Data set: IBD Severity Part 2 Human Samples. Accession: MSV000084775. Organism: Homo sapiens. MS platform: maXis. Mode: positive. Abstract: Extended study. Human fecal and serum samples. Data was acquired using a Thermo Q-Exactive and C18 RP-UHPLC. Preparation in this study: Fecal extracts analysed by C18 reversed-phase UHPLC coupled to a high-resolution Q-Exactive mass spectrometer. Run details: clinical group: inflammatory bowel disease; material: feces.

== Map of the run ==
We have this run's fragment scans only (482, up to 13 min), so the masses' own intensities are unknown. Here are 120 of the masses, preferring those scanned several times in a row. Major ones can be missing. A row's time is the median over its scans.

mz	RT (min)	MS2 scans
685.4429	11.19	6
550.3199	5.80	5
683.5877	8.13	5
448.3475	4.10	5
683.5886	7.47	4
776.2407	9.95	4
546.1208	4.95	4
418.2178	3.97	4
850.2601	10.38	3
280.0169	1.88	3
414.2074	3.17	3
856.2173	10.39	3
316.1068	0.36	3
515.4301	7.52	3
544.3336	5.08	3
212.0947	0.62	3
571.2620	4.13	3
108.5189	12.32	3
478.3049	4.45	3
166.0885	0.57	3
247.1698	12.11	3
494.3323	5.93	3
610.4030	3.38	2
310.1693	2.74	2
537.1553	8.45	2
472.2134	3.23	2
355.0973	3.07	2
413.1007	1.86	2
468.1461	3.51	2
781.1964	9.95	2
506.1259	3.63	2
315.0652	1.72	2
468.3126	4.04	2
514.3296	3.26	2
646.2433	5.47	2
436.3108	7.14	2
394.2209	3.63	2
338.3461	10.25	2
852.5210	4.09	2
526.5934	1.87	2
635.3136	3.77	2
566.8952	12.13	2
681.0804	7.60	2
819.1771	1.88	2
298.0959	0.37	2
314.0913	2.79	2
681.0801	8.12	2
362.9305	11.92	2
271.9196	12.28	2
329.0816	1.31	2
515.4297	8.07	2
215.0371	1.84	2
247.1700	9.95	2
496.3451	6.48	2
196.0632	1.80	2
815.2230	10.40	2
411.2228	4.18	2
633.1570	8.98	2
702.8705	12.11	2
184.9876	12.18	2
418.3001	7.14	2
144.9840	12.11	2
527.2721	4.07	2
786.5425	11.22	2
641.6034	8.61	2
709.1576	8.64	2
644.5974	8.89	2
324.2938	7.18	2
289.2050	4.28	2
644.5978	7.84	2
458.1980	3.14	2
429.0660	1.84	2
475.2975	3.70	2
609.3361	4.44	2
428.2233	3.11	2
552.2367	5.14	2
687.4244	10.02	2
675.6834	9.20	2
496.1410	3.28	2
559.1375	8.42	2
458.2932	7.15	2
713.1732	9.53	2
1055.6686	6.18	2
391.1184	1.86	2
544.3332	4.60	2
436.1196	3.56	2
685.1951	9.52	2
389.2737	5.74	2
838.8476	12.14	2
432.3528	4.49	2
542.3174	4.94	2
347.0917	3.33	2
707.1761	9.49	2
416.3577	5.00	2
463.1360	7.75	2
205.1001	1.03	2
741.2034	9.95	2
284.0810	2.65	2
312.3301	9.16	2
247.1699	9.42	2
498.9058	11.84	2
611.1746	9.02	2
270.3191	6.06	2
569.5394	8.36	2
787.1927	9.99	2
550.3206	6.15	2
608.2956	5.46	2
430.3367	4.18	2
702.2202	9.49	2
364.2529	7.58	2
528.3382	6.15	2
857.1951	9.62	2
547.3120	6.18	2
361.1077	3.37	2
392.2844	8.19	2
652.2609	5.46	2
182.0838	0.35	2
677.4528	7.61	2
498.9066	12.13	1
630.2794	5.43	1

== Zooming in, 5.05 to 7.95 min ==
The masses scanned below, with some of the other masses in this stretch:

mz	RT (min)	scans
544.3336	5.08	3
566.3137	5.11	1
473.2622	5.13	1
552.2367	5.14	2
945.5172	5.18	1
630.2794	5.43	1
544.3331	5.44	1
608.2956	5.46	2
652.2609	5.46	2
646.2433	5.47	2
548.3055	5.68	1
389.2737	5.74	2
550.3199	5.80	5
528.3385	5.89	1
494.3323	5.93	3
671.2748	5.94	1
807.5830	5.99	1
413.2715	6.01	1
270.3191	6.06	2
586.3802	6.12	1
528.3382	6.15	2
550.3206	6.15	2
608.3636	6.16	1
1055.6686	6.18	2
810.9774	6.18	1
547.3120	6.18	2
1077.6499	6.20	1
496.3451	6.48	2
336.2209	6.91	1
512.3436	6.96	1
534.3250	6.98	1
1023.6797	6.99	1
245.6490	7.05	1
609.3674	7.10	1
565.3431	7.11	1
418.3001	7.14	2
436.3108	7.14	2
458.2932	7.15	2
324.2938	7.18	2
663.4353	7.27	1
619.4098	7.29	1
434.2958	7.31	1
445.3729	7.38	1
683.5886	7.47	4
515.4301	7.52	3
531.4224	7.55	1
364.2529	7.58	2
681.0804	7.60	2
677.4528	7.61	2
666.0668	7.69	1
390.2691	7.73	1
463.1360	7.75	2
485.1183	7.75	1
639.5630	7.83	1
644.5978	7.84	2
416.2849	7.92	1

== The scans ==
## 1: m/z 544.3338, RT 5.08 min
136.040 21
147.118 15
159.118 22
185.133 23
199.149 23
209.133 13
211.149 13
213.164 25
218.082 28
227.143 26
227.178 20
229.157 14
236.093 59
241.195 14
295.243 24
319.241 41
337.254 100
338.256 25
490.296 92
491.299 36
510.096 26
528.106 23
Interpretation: Ion C31H46NO7+, likely [M+H]+ of C31H45NO7; structure open. Likely class: Steroids and steroid derivatives.
Peak formulas, by exact mass: 490.296 C31H40NO4+ (3 H2O lost) | 319.241 C24H31+ | 295.243 C22H31+ | 241.195 C18H25+ | 236.093 C12H14NO4+ | 229.157 C16H21O+ | 227.178 C17H23+ | 227.143 C16H19O+ | 218.082 C12H12NO3+ | 213.164 C16H21+ | 211.149 C16H19+ | 209.133 C16H17+ | 199.149 C15H19+ | 185.133 C14H17+ | 147.118 C11H15+ | 136.040 C7H6NO2+
Ranked candidates for C31H45NO7 [M+H]+: CC(CCC(=O)Nc1ccc(O)c(C(=O)O)c1)C1CCC2C3C(O)CC4CC(O)CCC4(C)C3CC(O)C12C (in silico), p=0.19 | not listed, p=0.81

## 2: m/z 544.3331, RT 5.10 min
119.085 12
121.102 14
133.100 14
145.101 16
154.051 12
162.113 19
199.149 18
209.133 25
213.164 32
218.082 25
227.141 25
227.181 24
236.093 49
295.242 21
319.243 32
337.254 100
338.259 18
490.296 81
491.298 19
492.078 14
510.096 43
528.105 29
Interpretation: Ion C31H46NO7+, likely [M+H]+ of C31H45NO7; structure open. Likely class: Steroids and steroid derivatives. This scan alone may not settle the call.
Peak formulas, by exact mass: 490.296 C31H40NO4+ (3 H2O lost) | 295.242 C22H31+ | 236.093 C12H14NO4+ | 227.141 C16H19O+ | 218.082 C12H12NO3+ | 213.164 C16H21+ | 209.133 C16H17+ | 199.149 C15H19+ | 162.113 C7H16NO3+ | 145.101 C11H13+ | 133.100 C10H13+ | 121.102 C9H13+ | 119.085 C9H11+
Ranked candidates for C31H45NO7 [M+H]+: CC(CCC(=O)Nc1ccc(O)c(C(=O)O)c1)C1CCC2C3C(O)CC4CC(O)CCC4(C)C3CC(O)C12C (in silico), p=0.17 | not listed, p=0.83

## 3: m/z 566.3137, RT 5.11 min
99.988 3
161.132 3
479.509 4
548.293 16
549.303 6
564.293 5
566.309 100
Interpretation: Appears at about the same time as scan 1, and the two masses fit one molecule, C31H45NO7, as [M+H]+ there and [M+Na]+ here. The ion is then C31H45NNaO7+.
Peak formulas, by exact mass: 566.309 C31H45NNaO7+ (precursor) | 548.293 C31H43NNaO6+ (H2O lost) | 161.132 C12H17+

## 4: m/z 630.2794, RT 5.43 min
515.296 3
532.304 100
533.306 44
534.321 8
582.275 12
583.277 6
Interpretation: Ion C31H45NNaO9S+, likely [M+Na]+ of C31H45NO9S; structure open. This ion alone may not settle the call.
Peak formulas, by exact mass: 534.321 C31H45NNaO5+ (O4S lost) | 532.304 C31H43NNaO5+ (H2O4S lost)

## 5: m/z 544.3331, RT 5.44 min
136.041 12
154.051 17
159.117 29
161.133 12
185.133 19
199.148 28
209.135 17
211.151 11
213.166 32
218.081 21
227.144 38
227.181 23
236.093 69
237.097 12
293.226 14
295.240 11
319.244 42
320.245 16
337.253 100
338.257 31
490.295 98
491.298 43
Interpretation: Ion C31H46NO7+, likely [M+H]+ of C31H45NO7; structure open. Likely class: Steroids and steroid derivatives. This scan alone may not settle the call.
Peak formulas, by exact mass: 490.295 C31H40NO4+ (3 H2O lost) | 295.240 C22H31+ | 293.226 C22H29+ | 227.181 C17H23+ | 227.144 C16H19O+ | 218.081 C12H12NO3+ | 199.148 C15H19+ | 185.133 C14H17+ | 161.133 C12H17+ | 159.117 C12H15+ | 154.051 C7H8NO3+
Ranked candidates for C31H45NO7 [M+H]+: CC(CCC(=O)Nc1ccc(O)c(C(=O)O)c1)C1CCC2C3C(O)CC4CC(O)CCC4(C)C3CC(O)C12C (in silico), p=0.17 | not listed, p=0.83

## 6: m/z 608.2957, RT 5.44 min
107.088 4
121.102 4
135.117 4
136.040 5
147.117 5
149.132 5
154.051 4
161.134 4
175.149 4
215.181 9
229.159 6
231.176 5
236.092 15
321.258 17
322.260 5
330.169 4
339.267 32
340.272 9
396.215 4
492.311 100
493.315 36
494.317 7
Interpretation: Comes out with scan 4, and the two masses fit one molecule, C31H45NO9S, as [M+Na]+ there and [M+H]+ here. That would make the ion C31H46NO9S+.
Peak formulas, by exact mass: 492.311 C28H46NO4S+ | 161.134 C9H21S+ | 149.132 C11H17+ | 147.117 C11H15+ | 136.040 C7H6NO2+
Ranked candidates for C31H45NO9S [M+H]+: CC(CCC(=O)Nc1ccc(O)c(C(=O)O)c1)C1CCC2C3CCC4CC(OS(=O)(=O)O)CCC4(C)C3CC(O)C12C (in silico), p=0.21 | not listed, p=0.79

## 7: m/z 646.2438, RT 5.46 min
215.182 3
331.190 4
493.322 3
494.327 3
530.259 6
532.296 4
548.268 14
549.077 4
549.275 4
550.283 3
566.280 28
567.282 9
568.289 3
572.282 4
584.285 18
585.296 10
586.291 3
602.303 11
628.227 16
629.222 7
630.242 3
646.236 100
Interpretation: Ion formula probably C31H45KNO9S+. This ion alone may not settle the call.
Peak formulas, by exact mass: 646.236 C31H45KNO9S+ (precursor) | 629.222 C31H42KO9S+ (NH3 lost) | 628.227 C31H43KNO8S+ (H2O lost) | 572.282 C31H42NO9+ | 566.280 C31H45KNO6+ (SO3 lost) | 550.283 C29H44NO7S+ (C2HKO2 lost) | 548.268 C29H42NO7S+ (C2H3KO2 lost) | 530.259 C29H40NO6S+ | 215.182 C13H27S+

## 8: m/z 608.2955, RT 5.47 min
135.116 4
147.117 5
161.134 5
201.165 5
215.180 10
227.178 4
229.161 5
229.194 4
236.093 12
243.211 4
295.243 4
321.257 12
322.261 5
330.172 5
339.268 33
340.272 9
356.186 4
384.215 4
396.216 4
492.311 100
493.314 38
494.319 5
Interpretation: Elutes with scan 4, and the two masses fit one molecule, C31H45NO9S, as [M+Na]+ there and [M+H]+ here. So this ion is probably C31H46NO9S+.
Peak formulas, by exact mass: 492.311 C28H46NO4S+ | 229.161 C13H25OS+ | 161.134 C9H21S+ | 147.117 C11H15+
Ranked candidates for C31H45NO9S [M+H]+: CC(CCC(=O)Nc1ccc(O)c(C(=O)O)c1)C1CCC2C3CCC4CC(OS(=O)(=O)O)CCC4(C)C3CC(O)C12C (in silico), p=0.22 | not listed, p=0.78

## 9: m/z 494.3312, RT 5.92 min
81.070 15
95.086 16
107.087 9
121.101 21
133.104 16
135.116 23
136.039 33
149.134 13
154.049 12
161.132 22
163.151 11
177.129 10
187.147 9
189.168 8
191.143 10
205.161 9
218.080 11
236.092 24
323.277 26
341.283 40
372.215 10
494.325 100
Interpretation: Ion formula probably C28H48NO4S+.
Peak formulas, by exact mass: 494.325 C28H48NO4S+ (precursor) | 372.215 C19H34NO4S+ | 323.277 C21H39S+ | 218.080 C12H12NO3+ | 205.161 C11H25OS+ | 191.143 C13H19O+ | 189.168 C11H25S+ | 187.147 C14H19+ | 177.129 C9H21OS+ | 161.132 C12H17+ | 154.049 C7H8NO3+ | 136.039 C7H6NO2+ | 135.116 C10H15+ | 133.104 C7H17S+ | 121.101 C9H13+ | 107.087 C8H11+ | 95.086 C7H11+ | 81.070 C6H9+

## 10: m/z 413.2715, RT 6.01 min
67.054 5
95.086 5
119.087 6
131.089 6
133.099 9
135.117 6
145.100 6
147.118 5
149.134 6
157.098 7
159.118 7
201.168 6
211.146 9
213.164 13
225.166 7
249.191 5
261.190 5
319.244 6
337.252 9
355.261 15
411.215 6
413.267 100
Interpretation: Ion formula probably C27H33N4+. This ion alone may not settle the call.

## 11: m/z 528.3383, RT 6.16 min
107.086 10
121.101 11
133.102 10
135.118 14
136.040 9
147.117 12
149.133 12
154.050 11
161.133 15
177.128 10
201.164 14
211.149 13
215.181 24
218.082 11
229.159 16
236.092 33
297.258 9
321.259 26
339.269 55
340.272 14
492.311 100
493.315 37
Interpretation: Ion C31H46NO6+, likely [M+H]+ of C31H45NO6; structure open. Likely class: Steroids and steroid derivatives.
Peak formulas, by exact mass: 492.311 C31H42NO4+ (2 H2O lost) | 339.269 C24H35O+ | 297.258 C22H33+ | 236.092 C12H14NO4+ | 229.159 C16H21O+ | 218.082 C12H12NO3+ | 215.181 C16H23+ | 211.149 C16H19+ | 201.164 C15H21+ | 177.128 C12H17O+ | 161.133 C12H17+ | 154.050 C7H8NO3+ | 149.133 C11H17+ | 147.117 C11H15+ | 136.040 C7H6NO2+ | 135.118 C10H15+ | 133.102 C10H13+ | 121.101 C9H13+ | 107.086 C8H11+
Ranked candidates for C31H45NO6 [M+H]+: CC(CCC(=O)Nc1ccc(O)c(C(=O)O)c1)C1CCC2C3CCC4CC(O)CCC4(C)C3CC(O)C12C (in silico), p=0.18 | CC(CCC(=O)Nc1ccc(O)c(C(=O)O)c1)C1CCC2C3C(O)CC4CC(O)CCC4(C)C3CCC12C, p=0.06 | not listed, p=0.76

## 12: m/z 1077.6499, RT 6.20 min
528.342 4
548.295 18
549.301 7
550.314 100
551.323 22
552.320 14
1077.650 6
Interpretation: Elutes with scan 11, and the two masses fit one molecule, C31H45NO6, as [M+H]+ there and [2M+Na]+ here. That would make the ion C62H90N2NaO12+.

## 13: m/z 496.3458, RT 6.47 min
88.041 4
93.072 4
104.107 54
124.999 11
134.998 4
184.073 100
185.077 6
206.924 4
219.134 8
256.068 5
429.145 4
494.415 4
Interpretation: Composition C24H51NO7P+; not identified further. Likely class: Glycerophospholipids.
Peak formulas, by exact mass: 124.999 C2H6O4P+ | 104.107 C5H14NO+

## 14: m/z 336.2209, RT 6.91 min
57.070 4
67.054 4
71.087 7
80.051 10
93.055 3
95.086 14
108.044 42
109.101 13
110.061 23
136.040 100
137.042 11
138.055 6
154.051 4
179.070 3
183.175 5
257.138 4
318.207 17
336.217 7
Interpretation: [M+H]+ of C19H29NO4; probably 5-(dodecanoylamino)-2-hydroxybenzoic acid, CCCCCCCCCCCC(=O)Nc1ccc(O)c(C(=O)O)c1 or a near isomer. Likely class: Benzene and substituted derivatives.
Peak formulas, by exact mass: 336.217 C19H30NO4+ (precursor) | 318.207 C19H28NO3+ (H2O lost) | 183.175 C12H23O+ | 138.055 C7H8NO2+ | 136.040 C7H6NO2+ | 110.061 C6H8NO+ | 109.101 C8H13+ | 108.044 C6H6NO+ | 95.086 C7H11+

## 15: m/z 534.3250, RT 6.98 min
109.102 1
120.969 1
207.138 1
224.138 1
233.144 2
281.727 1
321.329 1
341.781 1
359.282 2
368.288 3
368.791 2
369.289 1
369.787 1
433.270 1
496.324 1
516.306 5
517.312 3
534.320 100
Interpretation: Ion C31H45NNaO5+, likely [M+Na]+ of C31H45NO5; structure open. This ion alone may not settle the call.
Peak formulas, by exact mass: 534.320 C31H45NNaO5+ (precursor) | 516.306 C31H43NNaO4+ (H2O lost) | 368.288 C23H39NNaO+ | 224.138 C14H19NNa+ | 207.138 C13H19O2+ | 109.102 C8H13+

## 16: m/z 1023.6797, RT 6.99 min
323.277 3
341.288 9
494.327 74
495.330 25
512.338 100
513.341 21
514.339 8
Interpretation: Appears at about the same time as scan 15, and the two masses fit one molecule, C31H45NO5, as [M+Na]+ there and [2M+H]+ here. So this ion is probably C62H91N2O10+.
Ranked candidates for C31H45NO5 [2M+H]+: CC(CCC(=O)Nc1ccc(O)c(C(=O)O)c1)C1CCC2C3CCC4CC(O)CCC4(C)C3CCC12C (in silico), p=0.19 | not listed, p=0.81

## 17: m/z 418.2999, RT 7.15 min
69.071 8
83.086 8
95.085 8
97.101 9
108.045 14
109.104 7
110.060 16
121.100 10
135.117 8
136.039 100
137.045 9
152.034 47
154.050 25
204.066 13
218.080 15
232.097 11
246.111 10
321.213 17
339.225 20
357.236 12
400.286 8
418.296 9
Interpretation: Ion formula probably C25H40NO4+. This ion alone may not settle the call.
Peak formulas, by exact mass: 418.296 C25H40NO4+ (precursor) | 400.286 C25H38NO3+ (H2O lost) | 357.236 C23H33O3+ (C2H7NO lost) | 246.111 C14H16NO3+ | 232.097 C13H14NO3+ | 218.080 C12H12NO3+ | 204.066 C11H10NO3+ | 154.050 C7H8NO3+ | 152.034 C7H6NO3+ | 136.039 C7H6NO2+ | 135.117 C10H15+ | 121.100 C9H13+ | 110.060 C6H8NO+ | 108.045 C6H6NO+ | 97.101 C7H13+ | 95.085 C7H11+ | 83.086 C6H11+ | 69.071 C5H9+

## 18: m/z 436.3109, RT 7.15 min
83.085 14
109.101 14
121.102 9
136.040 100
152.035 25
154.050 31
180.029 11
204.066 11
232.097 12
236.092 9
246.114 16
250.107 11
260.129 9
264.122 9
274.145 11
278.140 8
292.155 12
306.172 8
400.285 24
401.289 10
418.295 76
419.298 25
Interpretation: Ion C25H42NO5+, likely [M+H]+ of C25H41NO5; structure open. Likely class: Benzene and substituted derivatives.
Peak formulas, by exact mass: 418.295 C25H40NO4+ (H2O lost) | 400.285 C25H38NO3+ (2 H2O lost) | 306.172 C17H24NO4+ | 292.155 C16H22NO4+ | 278.140 C15H20NO4+ | 264.122 C14H18NO4+ | 250.107 C13H16NO4+ | 236.092 C12H14NO4+ | 232.097 C13H14NO3+ | 204.066 C11H10NO3+ | 180.029 C8H6NO4+ | 154.050 C7H8NO3+ | 152.035 C7H6NO3+ | 136.040 C7H6NO2+ | 121.102 C9H13+ | 109.101 C8H13+ | 83.085 C6H11+
Ranked candidates for C25H41NO5 [M+H]+: CCCCCCC(O)CCCCCCCCCCC(=O)Nc1ccc(O)c(C(=O)O)c1 (in silico), p=0.07 | CCCCCCCCCCCCC(O)CCCCC(=O)Nc1ccc(O)c(C(=O)O)c1 (in silico), p=0.03 | not listed, p=0.90

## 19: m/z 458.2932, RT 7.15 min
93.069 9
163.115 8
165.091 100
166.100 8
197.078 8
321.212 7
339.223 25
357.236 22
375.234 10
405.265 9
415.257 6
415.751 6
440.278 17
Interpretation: Comes out with scan 18, and together they fit one molecule, C25H41NO5, as [M+H]+ there and [M+Na]+ here. That would make the ion C25H41NNaO5+.
Peak formulas, by exact mass: 440.278 C25H39NNaO4+ (H2O lost) | 405.265 C24H37O5+ (CH4NNa lost) | 357.236 C21H34NaO3+ | 165.091 C10H13O2+ | 93.069 C7H9+

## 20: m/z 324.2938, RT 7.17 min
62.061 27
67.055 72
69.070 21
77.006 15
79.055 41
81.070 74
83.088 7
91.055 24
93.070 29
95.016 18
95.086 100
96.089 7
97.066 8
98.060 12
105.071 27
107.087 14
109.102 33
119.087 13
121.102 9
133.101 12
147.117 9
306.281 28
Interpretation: Composition C20H38NO2+; not identified further. This scan alone may not settle the call.
Peak formulas, by exact mass: 306.281 C20H36NO+ (H2O lost) | 147.117 C11H15+ | 133.101 C10H13+ | 121.102 C9H13+ | 109.102 C8H13+ | 107.087 C8H11+ | 105.071 C8H9+ | 95.086 C7H11+ | 93.070 C7H9+ | 91.055 C7H7+ | 81.070 C6H9+ | 79.055 C6H7+ | 69.070 C5H9+ | 67.055 C5H7+

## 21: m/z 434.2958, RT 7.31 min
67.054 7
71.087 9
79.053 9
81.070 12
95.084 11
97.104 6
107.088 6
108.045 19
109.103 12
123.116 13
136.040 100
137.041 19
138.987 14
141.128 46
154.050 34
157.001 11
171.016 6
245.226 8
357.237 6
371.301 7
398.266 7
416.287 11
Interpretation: Ion formula probably C25H40NO5+. This scan alone may not settle the call.
Peak formulas, by exact mass: 398.266 C25H36NO3+ (2 H2O lost) | 357.237 C23H33O3+ (C2H7NO2 lost) | 245.226 C18H29+ | 154.050 C7H8NO3+ | 141.128 C9H17O+ | 136.040 C7H6NO2+ | 123.116 C9H15+ | 108.045 C6H6NO+ | 95.084 C7H11+ | 81.070 C6H9+ | 79.053 C6H7+ | 71.087 C5H11+ | 67.054 C5H7+

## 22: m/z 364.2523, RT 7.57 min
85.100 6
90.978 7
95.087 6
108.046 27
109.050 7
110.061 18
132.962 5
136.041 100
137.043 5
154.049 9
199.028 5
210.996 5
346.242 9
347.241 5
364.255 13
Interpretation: Composition C21H34NO4+; not identified further.

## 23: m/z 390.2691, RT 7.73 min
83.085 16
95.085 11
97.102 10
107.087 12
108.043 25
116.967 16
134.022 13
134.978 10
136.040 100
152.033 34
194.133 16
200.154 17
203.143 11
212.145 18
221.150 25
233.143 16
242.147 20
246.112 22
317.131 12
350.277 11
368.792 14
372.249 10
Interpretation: Ion C23H36NO4+, likely [M+H]+ of C23H35NO4; structure open. Likely class: Benzene and substituted derivatives. This scan alone may not settle the call.
Peak formulas, by exact mass: 372.249 C23H34NO3+ (H2O lost) | 246.112 C14H16NO3+ | 203.143 C14H19O+ | 152.033 C7H6NO3+ | 136.040 C7H6NO2+ | 134.022 C7H4NO2+ | 108.043 C6H6NO+ | 97.102 C7H13+ | 95.085 C7H11+ | 83.085 C6H11+

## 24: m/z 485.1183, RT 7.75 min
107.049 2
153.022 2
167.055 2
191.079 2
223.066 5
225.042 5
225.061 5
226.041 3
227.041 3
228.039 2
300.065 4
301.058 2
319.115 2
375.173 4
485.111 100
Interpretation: Likely siloxane background ion.

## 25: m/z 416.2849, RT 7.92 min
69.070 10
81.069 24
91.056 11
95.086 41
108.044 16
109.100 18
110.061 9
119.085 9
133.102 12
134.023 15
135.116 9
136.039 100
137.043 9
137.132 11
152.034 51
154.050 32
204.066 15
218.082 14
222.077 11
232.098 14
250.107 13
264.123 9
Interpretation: Ion C25H38NO4+, likely [M+H]+ of C25H37NO4; structure open. This scan alone may not settle the call.
Peak formulas, by exact mass: 264.123 C14H18NO4+ | 250.107 C13H16NO4+ | 232.098 C13H14NO3+ | 222.077 C11H12NO4+ | 218.082 C12H12NO3+ | 204.066 C11H10NO3+ | 154.050 C7H8NO3+ | 152.034 C7H6NO3+ | 137.132 C10H17+ | 136.039 C7H6NO2+ | 135.116 C10H15+ | 134.023 C7H4NO2+ | 133.102 C10H13+ | 119.085 C9H11+ | 110.061 C6H8NO+ | 109.100 C8H13+ | 108.044 C6H6NO+ | 95.086 C7H11+ | 81.069 C6H9+ | 69.070 C5H9+

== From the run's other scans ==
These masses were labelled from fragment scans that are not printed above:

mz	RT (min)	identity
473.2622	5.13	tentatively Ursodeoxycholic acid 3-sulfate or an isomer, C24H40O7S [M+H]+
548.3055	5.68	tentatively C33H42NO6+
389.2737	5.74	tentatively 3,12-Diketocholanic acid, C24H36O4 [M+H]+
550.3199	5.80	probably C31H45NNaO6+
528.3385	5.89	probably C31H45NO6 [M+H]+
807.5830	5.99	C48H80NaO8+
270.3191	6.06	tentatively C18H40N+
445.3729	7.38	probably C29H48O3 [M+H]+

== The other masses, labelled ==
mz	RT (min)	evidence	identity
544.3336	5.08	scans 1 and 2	probably C31H45NO7 [M+H]+
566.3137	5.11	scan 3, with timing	probably [M+Na]+ of the molecule that gives 544.3336 (C31H45NO7)
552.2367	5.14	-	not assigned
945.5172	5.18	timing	probably [2M+H]+ of the molecule that gives 473.2622 (tentatively Ursodeoxycholic acid 3-sulfate or an isomer)
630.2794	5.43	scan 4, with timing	probably [M+Na]+ of the molecule that gives 608.2956 (C31H45NO9S)
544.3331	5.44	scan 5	probably C31H45NO7 [M+H]+
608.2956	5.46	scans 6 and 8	probably C31H45NO9S [M+H]+
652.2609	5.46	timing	probably [M+2Na-H]+ of the molecule that gives 608.2956 (C31H45NO9S)
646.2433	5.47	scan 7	tentatively C31H45KNO9S+
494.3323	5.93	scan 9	tentatively C28H48NO4S+
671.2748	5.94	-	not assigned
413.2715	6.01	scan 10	tentatively C27H33N4+
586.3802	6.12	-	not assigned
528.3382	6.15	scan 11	probably C31H45NO6 [M+H]+
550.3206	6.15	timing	probably [M+Na]+ of the molecule that gives 528.3382 (C31H45NO6)
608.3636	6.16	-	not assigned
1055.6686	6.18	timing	probably [2M+H]+ of the molecule that gives 528.3382 (C31H45NO6)
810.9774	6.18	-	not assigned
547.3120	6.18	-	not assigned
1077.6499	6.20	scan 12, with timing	probably [2M+Na]+ of the molecule that gives 528.3382 (C31H45NO6)
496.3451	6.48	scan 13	C24H51NO7P+
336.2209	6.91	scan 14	likely 5-(dodecanoylamino)-2-hydroxybenzoic acid or an isomer, C19H29NO4 [M+H]+
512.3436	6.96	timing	probably [M+H]+ of the molecule that gives 534.3250 (C31H45NO5)
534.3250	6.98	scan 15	probably C31H45NO5 [M+Na]+
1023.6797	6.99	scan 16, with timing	probably [2M+H]+ of the molecule that gives 534.3250 (C31H45NO5)
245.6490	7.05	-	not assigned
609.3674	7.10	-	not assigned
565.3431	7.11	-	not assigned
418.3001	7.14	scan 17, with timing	probably [M+H-H2O]+ of the molecule that gives 436.3108 (C25H41NO5)
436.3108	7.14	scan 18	probably C25H41NO5 [M+H]+
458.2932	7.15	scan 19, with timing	probably [M+Na]+ of the molecule that gives 436.3108 (C25H41NO5)
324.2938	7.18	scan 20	probably C20H38NO2+
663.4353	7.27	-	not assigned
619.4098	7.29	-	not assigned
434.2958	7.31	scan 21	tentatively C25H40NO5+
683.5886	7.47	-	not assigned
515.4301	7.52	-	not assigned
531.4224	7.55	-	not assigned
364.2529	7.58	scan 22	probably C21H34NO4+
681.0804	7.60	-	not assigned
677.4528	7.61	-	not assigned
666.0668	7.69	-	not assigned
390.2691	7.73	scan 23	probably C23H35NO4 [M+H]+
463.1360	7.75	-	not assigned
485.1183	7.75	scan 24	probably a siloxane background ion
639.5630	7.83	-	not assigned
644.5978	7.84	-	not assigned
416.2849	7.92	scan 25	probably C25H37NO4 [M+H]+

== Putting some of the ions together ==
- At 5.08 min, 2 masses probably come from one molecule, C31H45NO7: 544.3336 [M+H]+ and 566.3137 [M+Na]+.
- At 5.13 min, 2 masses probably come from one molecule, tentatively Ursodeoxycholic acid 3-sulfate or an isomer (C24H40O7S): 473.2622 [M+H]+ and 945.5172 [2M+H]+.
- At 5.46 min, 3 masses probably come from one molecule, C31H45NO9S: 608.2956 [M+H]+, 630.2794 [M+Na]+ and 652.2609 [M+2Na-H]+.
- At 6.15 min, 4 masses probably come from one molecule, C31H45NO6: 528.3382 [M+H]+, 550.3206 [M+Na]+, 1055.6686 [2M+H]+ and 1077.6499 [2M+Na]+.
- At 6.98 min, 3 masses probably come from one molecule, C31H45NO5: 534.3250 [M+Na]+, 512.3436 [M+H]+ and 1023.6797 [2M+H]+.
- At 7.14 min, 3 masses probably come from one molecule, C25H41NO5: 436.3108 [M+H]+, 458.2932 [M+Na]+ and 418.3001 [M+H-H2O]+.